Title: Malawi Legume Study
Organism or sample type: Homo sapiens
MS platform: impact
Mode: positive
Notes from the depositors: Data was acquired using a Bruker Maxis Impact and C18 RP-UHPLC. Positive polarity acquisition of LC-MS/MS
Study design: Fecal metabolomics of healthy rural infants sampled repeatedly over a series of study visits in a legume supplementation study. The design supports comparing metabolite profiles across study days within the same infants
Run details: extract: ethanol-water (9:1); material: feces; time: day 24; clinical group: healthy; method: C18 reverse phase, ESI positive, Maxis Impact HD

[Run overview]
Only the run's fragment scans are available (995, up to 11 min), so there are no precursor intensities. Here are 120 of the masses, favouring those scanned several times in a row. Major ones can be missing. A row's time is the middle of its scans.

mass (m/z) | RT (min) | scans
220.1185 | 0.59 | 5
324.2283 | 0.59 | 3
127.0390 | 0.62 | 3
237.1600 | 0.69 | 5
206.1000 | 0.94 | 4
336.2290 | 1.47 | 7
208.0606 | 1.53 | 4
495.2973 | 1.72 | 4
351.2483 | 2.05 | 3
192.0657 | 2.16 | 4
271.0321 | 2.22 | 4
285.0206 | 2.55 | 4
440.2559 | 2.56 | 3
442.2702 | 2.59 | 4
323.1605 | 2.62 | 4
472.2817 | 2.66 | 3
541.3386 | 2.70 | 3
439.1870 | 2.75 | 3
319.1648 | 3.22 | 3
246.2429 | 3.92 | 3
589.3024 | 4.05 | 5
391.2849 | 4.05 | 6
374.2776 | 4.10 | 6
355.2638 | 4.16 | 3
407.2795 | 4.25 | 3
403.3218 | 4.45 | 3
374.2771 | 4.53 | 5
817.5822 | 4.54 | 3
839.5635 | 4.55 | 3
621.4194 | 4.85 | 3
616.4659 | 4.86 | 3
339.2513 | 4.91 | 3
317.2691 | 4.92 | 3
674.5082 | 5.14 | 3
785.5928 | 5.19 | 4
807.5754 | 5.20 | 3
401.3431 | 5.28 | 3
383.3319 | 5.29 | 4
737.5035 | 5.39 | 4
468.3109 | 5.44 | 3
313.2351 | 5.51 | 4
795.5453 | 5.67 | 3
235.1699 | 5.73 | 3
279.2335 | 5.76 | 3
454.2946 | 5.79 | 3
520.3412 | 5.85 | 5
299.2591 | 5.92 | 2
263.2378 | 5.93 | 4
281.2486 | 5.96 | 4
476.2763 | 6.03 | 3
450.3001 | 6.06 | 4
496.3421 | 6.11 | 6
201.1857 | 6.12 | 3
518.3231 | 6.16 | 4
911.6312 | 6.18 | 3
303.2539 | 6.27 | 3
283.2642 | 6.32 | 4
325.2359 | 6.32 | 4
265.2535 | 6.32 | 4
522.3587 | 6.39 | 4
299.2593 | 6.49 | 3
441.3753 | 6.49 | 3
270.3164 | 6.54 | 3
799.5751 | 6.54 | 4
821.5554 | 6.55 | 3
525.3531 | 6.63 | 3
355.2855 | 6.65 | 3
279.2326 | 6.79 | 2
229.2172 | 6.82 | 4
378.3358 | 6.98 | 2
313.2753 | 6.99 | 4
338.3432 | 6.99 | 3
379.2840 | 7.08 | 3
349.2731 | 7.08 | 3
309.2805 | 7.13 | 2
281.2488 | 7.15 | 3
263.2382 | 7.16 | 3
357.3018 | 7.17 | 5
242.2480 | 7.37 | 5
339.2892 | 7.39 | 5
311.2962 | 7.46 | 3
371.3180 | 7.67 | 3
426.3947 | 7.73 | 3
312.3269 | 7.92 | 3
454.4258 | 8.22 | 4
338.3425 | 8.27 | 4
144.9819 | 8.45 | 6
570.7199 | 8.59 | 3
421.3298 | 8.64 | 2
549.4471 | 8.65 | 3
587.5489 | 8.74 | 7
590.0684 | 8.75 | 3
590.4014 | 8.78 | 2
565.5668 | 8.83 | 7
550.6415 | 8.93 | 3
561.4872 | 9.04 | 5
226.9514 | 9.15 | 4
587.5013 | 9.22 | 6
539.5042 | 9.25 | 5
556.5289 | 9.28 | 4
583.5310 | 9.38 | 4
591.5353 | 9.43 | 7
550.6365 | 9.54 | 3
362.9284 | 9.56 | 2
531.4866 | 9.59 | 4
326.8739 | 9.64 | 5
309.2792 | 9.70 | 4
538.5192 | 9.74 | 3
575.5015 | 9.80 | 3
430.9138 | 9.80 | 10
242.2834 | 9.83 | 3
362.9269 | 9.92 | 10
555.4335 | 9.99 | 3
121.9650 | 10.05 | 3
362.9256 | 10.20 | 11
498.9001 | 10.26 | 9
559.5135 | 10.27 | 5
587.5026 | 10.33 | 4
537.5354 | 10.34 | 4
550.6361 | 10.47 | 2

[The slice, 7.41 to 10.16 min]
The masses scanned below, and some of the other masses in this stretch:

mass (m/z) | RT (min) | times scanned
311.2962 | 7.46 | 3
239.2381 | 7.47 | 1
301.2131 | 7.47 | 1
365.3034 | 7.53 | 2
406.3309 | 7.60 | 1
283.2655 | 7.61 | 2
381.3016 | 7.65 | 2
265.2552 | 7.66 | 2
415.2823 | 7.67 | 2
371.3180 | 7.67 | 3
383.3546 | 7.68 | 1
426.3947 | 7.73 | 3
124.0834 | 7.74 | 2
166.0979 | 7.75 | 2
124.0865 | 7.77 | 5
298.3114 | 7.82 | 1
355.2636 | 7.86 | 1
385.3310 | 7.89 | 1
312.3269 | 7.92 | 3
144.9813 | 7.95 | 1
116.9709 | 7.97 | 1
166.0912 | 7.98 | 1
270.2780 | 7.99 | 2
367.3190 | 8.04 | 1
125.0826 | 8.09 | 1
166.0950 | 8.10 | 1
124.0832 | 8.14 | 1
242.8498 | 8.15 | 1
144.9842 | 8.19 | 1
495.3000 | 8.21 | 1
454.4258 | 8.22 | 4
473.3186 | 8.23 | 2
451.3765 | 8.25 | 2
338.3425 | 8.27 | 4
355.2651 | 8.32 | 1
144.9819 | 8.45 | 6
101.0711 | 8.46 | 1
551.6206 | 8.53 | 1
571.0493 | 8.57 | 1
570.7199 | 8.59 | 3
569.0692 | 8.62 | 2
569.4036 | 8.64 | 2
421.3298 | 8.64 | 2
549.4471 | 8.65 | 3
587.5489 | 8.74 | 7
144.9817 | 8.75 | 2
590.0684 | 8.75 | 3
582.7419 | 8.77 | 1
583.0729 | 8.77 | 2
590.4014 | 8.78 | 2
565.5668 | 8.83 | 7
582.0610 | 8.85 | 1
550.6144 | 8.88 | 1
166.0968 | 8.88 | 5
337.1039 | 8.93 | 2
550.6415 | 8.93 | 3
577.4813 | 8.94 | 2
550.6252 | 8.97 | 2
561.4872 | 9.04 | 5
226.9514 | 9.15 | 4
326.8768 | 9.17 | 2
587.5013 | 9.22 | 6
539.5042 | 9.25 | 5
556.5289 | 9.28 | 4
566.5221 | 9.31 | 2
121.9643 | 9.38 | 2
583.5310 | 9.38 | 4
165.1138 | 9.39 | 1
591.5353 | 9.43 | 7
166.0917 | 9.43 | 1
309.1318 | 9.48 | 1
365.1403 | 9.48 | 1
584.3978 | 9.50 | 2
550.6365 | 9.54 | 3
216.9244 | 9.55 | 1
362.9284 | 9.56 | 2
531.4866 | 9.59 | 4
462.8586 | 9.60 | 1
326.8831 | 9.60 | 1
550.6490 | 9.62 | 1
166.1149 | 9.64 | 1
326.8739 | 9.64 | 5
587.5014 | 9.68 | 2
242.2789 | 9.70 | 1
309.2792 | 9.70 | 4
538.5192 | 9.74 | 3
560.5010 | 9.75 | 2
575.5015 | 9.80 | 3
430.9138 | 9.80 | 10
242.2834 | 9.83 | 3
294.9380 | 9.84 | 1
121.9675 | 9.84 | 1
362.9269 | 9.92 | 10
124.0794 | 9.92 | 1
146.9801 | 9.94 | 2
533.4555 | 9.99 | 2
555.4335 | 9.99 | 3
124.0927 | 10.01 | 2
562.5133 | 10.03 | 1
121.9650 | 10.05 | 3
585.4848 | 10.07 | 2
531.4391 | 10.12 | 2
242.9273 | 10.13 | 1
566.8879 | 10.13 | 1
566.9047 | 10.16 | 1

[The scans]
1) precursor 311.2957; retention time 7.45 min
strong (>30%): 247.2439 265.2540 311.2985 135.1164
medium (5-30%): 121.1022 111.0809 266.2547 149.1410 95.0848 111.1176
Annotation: Mass differences fit C2H6O to 265.2540. Fragments with one fitting formula: 111.0809 C7H11O+.

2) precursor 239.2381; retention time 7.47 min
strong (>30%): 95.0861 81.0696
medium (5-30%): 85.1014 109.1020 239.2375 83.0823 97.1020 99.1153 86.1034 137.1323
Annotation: [M+H-H2O]+ of C16H32O2; a weak lead is Palmitic acid, CCCCCCCCCCCCCCCC(=O)O or something close to it.
Peak assignments: 81.0696 C6H9+ (C10H22O lost) | 85.1014 C6H13+ (C10H18O lost) | 95.0861 C7H11+ (C9H20O lost) | 97.1020 C7H13+ (C9H18O lost) | 109.1020 C8H13+ (C8H18O lost) | 137.1323 C10H17+ (C6H14O lost) | 239.2375 precursor

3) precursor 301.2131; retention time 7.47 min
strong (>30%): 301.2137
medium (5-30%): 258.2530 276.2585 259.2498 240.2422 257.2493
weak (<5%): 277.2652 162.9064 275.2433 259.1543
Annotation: Unknown.

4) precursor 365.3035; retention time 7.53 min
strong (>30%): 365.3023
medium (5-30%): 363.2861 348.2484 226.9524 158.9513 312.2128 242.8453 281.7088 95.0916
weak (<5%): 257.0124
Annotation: Best ion formula, uncertain: C21H42NaO3+. This scan alone may not settle the call.

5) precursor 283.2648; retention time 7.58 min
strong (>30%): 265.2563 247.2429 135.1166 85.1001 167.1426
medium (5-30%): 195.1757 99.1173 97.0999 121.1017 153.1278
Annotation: Ion formula C18H35O2+; adduct and structure open.
Peak assignments: 99.1173 C7H15+ (C11H20O2 lost) | 121.1017 C9H13+ | 135.1166 C10H15+ | 153.1278 C10H17O+ (C8H18O lost) | 167.1426 C11H19O+ (C7H16O lost) | 247.2429 C18H31+ (2 H2O lost)

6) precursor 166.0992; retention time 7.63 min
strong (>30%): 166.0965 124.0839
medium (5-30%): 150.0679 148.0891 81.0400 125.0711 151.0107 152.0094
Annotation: Mass differences fit H2O to 148.0891. Fragments with one fitting formula: 125.0711 C6H9N2O+.

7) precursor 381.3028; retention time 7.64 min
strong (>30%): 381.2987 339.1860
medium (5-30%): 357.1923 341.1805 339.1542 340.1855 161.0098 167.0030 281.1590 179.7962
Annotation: Best ion formula, uncertain: C23H41O4+. This scan alone may not settle the call. Much of the strong signal is not assigned to this ion.

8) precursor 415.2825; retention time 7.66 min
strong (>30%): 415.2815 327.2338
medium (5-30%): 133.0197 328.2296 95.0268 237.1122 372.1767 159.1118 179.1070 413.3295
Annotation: Best ion formula, uncertain: C24H40NaO4+. This scan alone may not settle the call.

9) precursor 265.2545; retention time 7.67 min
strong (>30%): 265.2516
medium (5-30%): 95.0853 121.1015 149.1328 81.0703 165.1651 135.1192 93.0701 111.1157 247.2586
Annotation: Ion formula C18H33O+; adduct and structure open. This scan alone may not settle the call.

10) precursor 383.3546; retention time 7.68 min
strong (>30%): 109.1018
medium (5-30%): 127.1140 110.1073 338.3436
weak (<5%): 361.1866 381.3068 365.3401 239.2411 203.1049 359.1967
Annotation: Ion formula C24H47O3+; adduct and structure open. This scan alone may not settle the call.
Peak assignments: 109.1018 C8H13+

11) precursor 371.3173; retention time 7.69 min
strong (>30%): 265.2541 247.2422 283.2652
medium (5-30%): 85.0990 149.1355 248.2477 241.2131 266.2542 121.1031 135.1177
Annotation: Best ion formula, uncertain: C22H43O4+.

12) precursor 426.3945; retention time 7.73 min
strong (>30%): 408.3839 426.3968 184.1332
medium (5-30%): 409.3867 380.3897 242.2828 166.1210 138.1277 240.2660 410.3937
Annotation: Ion formula C26H52NO3+; adduct and structure open. This scan alone may not settle the call.
Peak assignments: 138.1277 C9H16N+ | 184.1332 C10H18NO2+ | 380.3897 C25H50NO+ (CH2O2 lost) | 408.3839 C26H50NO2+ (H2O lost) | 426.3968 precursor

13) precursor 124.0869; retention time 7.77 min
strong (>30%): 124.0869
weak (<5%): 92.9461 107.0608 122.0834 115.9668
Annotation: Best ion formula, uncertain: C6H10N3+. This scan alone may not settle the call.

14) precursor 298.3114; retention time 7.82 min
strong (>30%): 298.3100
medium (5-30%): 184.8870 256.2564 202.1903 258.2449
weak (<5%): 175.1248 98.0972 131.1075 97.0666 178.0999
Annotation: C19H40NO+; most likely C19H39NO as [M+H]+. No structure assigned.

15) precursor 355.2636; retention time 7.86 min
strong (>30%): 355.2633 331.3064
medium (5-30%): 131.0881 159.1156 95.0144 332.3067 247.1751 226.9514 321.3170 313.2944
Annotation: Ion formula C24H35O2+; adduct and structure open. This scan alone may not settle the call.

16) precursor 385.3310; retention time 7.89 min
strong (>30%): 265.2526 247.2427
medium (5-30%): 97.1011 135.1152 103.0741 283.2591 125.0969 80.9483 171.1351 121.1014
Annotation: Ion formula C23H45O4+; adduct and structure open. This scan alone may not settle the call.

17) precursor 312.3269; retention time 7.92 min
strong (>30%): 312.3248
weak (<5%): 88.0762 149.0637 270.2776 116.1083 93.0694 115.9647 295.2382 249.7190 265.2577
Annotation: Best ion formula, uncertain: C20H42NO+.

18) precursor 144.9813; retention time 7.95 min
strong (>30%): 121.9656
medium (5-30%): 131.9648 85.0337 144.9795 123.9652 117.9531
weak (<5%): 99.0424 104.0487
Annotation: Reads as inorganic or metal-containing ion.

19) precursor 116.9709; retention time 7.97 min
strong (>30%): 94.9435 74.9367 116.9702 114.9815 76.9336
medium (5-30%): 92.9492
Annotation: Reads as inorganic or metal-containing ion. This scan alone may not settle the call.

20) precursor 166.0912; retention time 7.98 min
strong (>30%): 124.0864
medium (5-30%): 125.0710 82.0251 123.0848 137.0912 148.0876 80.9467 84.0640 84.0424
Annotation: Mass differences fit HNCO to 123.0848.

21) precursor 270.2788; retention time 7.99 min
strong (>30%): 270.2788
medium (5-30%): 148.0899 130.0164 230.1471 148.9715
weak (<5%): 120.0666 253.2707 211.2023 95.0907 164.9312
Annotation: Best ion formula, uncertain: C17H36NO+. This scan alone may not settle the call.

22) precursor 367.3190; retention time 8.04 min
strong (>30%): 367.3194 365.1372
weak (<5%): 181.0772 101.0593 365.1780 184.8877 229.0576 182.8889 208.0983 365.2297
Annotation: Best ion formula, uncertain: C21H44NaO3+. This scan alone may not settle the call.

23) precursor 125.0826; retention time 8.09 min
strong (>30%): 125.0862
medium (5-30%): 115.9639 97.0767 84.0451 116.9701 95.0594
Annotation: Best ion formula, uncertain: C5H9N4+. This scan alone may not settle the call.

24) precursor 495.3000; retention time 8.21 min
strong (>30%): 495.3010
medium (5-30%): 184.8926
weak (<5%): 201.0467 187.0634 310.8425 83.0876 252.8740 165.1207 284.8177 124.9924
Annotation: Best ion formula, uncertain: C29H45NaO3P+. Another ion of the same compound would help confirm this.

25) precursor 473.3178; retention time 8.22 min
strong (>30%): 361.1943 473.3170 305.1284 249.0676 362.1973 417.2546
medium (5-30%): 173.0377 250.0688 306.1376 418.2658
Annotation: C29H46O3P+; most likely C29H45O3P as [M+H]+. No structure assigned. This scan alone may not settle the call.
Peak assignments: 249.0676 C13H14O3P+ | 361.1943 C21H30O3P+ (C8H16 lost) | 417.2546 C25H38O3P+ (C4H8 lost) | 473.3170 precursor
Chance of each structure for C29H45O3P [M+H]+: bis(2,4-ditert-butylphenyl) methyl phosphite, COP(Oc1ccc(C(C)(C)C)cc1C(C)(C)C)Oc1ccc(C(C)(C)C)cc1C(C)(C)C: 17% | CC(C)(C)c1ccc(OP(C)(=O)Oc2ccc(C(C)(C)C)cc2C(C)(C)C)c(C(C)(C)C)c1: 15% | none of these: 68%

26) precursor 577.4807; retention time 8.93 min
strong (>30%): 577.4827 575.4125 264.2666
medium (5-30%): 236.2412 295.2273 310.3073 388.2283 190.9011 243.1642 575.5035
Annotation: Best ion formula, uncertain: C34H66NaO5+. This scan alone may not settle the call.

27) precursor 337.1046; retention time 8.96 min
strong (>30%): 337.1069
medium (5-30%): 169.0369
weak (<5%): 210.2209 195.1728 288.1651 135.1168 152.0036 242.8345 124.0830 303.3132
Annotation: Best ion formula, uncertain: C18H18NaO5+. This scan alone may not settle the call.

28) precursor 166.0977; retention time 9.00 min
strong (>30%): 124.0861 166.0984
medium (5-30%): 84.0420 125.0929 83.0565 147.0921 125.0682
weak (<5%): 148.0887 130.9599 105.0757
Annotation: C8H12N3O+; most likely C8H11N3O as [M+H]+. No structure assigned. This scan alone may not settle the call.
Peak assignments: 124.0861 C6H10N3+ (C2H2O lost) | 166.0984 precursor
Chance of each structure for C8H11N3O [M+H]+: CC(=O)Nc1cnc(C)nc1C (in silico): 7% | N-(2,5-dimethylpyrimidin-4-yl)acetamide, CC(=O)Nc1nc(C)ncc1C (in silico): 6% | N-(4,6-dimethylpyrimidin-2-yl)acetamide, CC(=O)Nc1nc(C)cc(C)n1: 5% | 1-(4,6-dimethyl-1,3,5-triazin-2-yl)propan-2-one, CC(=O)Cc1nc(C)nc(C)n1: 5% | none of these: 77%

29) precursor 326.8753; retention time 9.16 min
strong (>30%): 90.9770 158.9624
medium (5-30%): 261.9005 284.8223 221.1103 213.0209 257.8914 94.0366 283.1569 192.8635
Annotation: Reads as inorganic or metal-containing ion.

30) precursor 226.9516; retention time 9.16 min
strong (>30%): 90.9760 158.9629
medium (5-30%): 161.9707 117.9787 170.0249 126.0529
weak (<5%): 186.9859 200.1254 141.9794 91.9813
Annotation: Reads as salt cluster ion.

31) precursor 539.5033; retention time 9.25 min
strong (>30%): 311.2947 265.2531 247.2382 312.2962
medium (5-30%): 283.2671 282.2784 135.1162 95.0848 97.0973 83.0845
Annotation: Ion formula C34H67O4+; adduct and structure open. This scan alone may not settle the call.
Peak assignments: 95.0848 C7H11+ | 135.1162 C10H15+ | 265.2531 C18H33O+ | 311.2947 C20H39O2+

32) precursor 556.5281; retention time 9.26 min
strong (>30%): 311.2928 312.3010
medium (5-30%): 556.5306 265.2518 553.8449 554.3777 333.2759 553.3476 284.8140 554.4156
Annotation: Unknown.

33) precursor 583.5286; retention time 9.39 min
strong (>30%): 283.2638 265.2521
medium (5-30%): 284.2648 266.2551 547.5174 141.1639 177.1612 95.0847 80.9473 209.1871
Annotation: Ion formula C36H71O5+; adduct and structure open. This scan alone may not settle the call.
Peak assignments: 95.0847 C7H11+ | 141.1639 C10H21+ | 265.2521 C18H33O+ | 283.2638 C18H35O2+
Chance of each structure for C36H70O5 [M+H]+: 12-(12-hydroxyoctadecanoyloxy)octadecanoic acid, CCCCCCC(O)CCCCCCCCCCC(=O)OC(CCCCCC)CCCCCCCCCCC(=O)O: 19% | 2-(2-hexadecanoyloxyethoxy)ethyl hexadecanoate, CCCCCCCCCCCCCCCC(=O)OCCOCCOC(=O)CCCCCCCCCCCCCCC: 9% | 12-(7-hydroxyoctadecanoyloxy)octadecanoic acid, CCCCCCCCCCCC(O)CCCCCC(=O)OC(CCCCCC)CCCCCCCCCCC(=O)O: 7% | 2-(12-hydroxyoctadecanoyloxy)octadecanoic acid, CCCCCCCCCCCCCCCCC(OC(=O)CCCCCCCCCCC(O)CCCCCC)C(=O)O: 5% | 4-(12-hydroxyoctadecanoyloxy)octadecanoic acid, CCCCCCCCCCCCCCC(CCC(=O)O)OC(=O)CCCCCCCCCCC(O)CCCCCC: 3% | none of these: 57%

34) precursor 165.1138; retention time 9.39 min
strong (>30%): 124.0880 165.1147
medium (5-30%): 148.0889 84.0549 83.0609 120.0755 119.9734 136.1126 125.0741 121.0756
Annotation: Ion formula C8H13N4+; adduct and structure open. This scan alone may not settle the call.
Peak assignments: 83.0609 C4H7N2+ (C4H6N2 lost) | 84.0549 C3H6N3+ (C5H7N lost) | 121.0756 C7H9N2+ (CH4N2 lost) | 124.0880 C6H10N3+ (C2H3N lost) | 165.1147 precursor

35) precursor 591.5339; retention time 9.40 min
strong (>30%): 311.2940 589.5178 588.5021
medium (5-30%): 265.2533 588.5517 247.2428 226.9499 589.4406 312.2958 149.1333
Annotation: Ion formula C38H71O4+; adduct and structure open. This scan alone may not settle the call.
Peak assignments: 149.1333 C11H17+ | 247.2428 C18H31+ | 265.2533 C18H33O+ | 311.2940 C20H39O2+

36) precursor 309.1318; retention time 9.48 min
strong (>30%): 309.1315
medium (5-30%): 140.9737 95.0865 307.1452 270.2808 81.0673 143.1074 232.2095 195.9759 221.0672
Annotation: Best ion formula, uncertain: C12H17N6O4+. This spectrum alone may not be enough to confirm it.

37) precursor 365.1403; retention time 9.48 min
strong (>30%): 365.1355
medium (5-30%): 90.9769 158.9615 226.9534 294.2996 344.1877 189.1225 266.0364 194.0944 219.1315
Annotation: Unknown.

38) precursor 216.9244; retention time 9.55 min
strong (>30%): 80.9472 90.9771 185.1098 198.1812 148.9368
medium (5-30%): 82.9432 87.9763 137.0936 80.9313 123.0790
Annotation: Reads as inorganic or metal-containing ion.

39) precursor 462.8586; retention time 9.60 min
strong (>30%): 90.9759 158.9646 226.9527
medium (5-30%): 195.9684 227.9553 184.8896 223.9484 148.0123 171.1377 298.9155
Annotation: Reads as inorganic or metal-containing ion.

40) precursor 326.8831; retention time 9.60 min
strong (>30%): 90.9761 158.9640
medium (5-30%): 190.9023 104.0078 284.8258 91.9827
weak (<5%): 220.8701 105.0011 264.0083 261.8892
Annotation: Reads as inorganic or metal-containing ion. This scan alone may not settle the call.

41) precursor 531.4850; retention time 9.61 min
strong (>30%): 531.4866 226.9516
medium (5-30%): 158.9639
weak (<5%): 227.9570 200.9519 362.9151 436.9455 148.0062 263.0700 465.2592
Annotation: Best ion formula, uncertain: C32H64N2NaO2+. Another ion of the same compound would help confirm this.

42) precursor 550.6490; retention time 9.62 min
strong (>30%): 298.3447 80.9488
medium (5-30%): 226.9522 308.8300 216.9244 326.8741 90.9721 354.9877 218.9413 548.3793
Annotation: Reads as inorganic or metal-containing ion.

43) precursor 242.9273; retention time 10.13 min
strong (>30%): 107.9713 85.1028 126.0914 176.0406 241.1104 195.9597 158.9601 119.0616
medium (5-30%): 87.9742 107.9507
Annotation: No confident match or formula.

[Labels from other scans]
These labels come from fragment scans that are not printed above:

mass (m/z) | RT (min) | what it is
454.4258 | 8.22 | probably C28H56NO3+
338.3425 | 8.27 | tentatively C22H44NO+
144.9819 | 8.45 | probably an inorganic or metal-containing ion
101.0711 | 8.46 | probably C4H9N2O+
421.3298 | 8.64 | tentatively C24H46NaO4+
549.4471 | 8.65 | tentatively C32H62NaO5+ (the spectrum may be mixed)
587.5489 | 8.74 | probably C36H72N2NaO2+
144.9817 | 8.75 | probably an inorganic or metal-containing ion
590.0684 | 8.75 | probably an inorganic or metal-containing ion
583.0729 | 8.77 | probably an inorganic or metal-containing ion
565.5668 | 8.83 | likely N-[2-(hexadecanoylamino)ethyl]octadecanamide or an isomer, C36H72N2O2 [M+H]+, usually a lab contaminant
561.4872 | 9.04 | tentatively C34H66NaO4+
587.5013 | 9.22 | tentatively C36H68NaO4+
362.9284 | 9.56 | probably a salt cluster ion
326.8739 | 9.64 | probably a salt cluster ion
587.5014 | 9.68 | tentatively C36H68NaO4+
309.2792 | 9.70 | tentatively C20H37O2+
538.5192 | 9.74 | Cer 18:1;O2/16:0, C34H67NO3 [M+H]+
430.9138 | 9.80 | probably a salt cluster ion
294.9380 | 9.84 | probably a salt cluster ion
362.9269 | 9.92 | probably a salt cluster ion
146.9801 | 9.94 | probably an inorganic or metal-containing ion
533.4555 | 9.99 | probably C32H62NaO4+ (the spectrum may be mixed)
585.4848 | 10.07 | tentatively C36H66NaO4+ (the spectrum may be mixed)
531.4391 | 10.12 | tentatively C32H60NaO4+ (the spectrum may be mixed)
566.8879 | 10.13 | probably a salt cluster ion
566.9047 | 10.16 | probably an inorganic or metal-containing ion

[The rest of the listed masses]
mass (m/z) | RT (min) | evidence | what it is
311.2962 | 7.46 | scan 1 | unassigned
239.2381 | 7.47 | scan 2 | tentatively Palmitic acid or an isomer, C16H32O2 [M+H-H2O]+
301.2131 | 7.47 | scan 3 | unassigned
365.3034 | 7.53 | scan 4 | tentatively C21H42NaO3+
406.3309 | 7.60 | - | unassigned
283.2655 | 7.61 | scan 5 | C18H35O2+
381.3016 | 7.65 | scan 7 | tentatively C23H41O4+ (the spectrum may be mixed)
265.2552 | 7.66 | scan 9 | probably C18H33O+
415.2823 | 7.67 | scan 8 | tentatively C24H40NaO4+
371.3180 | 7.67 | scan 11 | tentatively C22H43O4+
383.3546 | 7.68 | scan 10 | probably C24H47O3+
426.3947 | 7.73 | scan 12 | probably C26H52NO3+
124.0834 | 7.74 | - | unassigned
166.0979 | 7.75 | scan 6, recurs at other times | unassigned (perhaps background, or a peak's tail)
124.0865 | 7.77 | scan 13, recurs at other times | tentatively C6H10N3+ (perhaps background, or a peak's tail)
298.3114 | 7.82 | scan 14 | probably C19H39NO [M+H]+
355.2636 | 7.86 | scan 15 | probably C24H35O2+
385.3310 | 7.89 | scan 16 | probably C23H45O4+
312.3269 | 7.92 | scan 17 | tentatively C20H42NO+
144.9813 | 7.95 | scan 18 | probably an inorganic or metal-containing ion
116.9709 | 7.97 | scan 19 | probably an inorganic or metal-containing ion
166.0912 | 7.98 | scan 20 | unassigned
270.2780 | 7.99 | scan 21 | tentatively C17H36NO+
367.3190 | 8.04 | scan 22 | tentatively C21H44NaO3+
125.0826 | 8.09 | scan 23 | tentatively C5H9N4+
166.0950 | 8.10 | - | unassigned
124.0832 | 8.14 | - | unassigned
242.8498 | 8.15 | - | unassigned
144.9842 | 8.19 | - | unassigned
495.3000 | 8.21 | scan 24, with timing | probably [M+Na]+ of the molecule that gives 473.3186 (C29H45O3P)
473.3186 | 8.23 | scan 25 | probably C29H45O3P [M+H]+
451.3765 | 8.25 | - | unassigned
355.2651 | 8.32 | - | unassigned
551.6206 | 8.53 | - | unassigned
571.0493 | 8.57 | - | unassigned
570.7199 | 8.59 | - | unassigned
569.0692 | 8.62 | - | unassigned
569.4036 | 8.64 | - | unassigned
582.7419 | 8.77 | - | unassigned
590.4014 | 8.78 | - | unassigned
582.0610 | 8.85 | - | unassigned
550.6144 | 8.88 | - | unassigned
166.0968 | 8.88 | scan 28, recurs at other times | probably C8H11N3O [M+H]+ (perhaps background, or a peak's tail)
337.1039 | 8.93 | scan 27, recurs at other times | tentatively C18H18NaO5+ (perhaps background, or a peak's tail)
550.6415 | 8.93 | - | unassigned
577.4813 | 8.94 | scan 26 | tentatively C34H66NaO5+
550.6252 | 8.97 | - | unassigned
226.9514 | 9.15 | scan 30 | probably a salt cluster ion
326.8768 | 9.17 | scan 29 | probably an inorganic or metal-containing ion
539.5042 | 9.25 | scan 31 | probably C34H67O4+
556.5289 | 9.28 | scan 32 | unassigned
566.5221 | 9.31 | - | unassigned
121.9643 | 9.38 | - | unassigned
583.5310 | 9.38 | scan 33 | probably C36H71O5+
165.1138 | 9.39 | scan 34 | probably C8H13N4+
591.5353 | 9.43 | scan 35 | probably C38H71O4+
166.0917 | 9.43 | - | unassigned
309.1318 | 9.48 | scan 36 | tentatively C12H17N6O4+
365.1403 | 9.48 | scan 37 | unassigned
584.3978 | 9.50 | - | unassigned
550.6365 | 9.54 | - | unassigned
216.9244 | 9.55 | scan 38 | probably an inorganic or metal-containing ion
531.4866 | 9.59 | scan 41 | tentatively C32H64N2NaO2+
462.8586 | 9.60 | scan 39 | probably an inorganic or metal-containing ion
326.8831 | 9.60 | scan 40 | probably an inorganic or metal-containing ion
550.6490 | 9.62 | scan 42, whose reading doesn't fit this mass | unassigned
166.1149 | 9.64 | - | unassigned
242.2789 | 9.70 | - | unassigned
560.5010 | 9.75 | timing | probably [M+Na]+ of the molecule that gives 538.5192 (Cer 18:1;O2/16:0)
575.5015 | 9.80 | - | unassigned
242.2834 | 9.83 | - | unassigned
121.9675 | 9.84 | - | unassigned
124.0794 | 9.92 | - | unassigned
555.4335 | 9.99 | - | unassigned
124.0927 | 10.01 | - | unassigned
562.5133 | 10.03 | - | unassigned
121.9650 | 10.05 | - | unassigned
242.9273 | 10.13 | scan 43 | unassigned

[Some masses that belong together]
- At 8.23 min, 2 masses probably come from one molecule, C29H45O3P: 473.3186 [M+H]+ and 495.3000 [M+Na]+.
- At 9.74 min, 2 masses probably come from one molecule, Cer 18:1;O2/16:0 (C34H67NO3): 538.5192 [M+H]+ and 560.5010 [M+Na]+.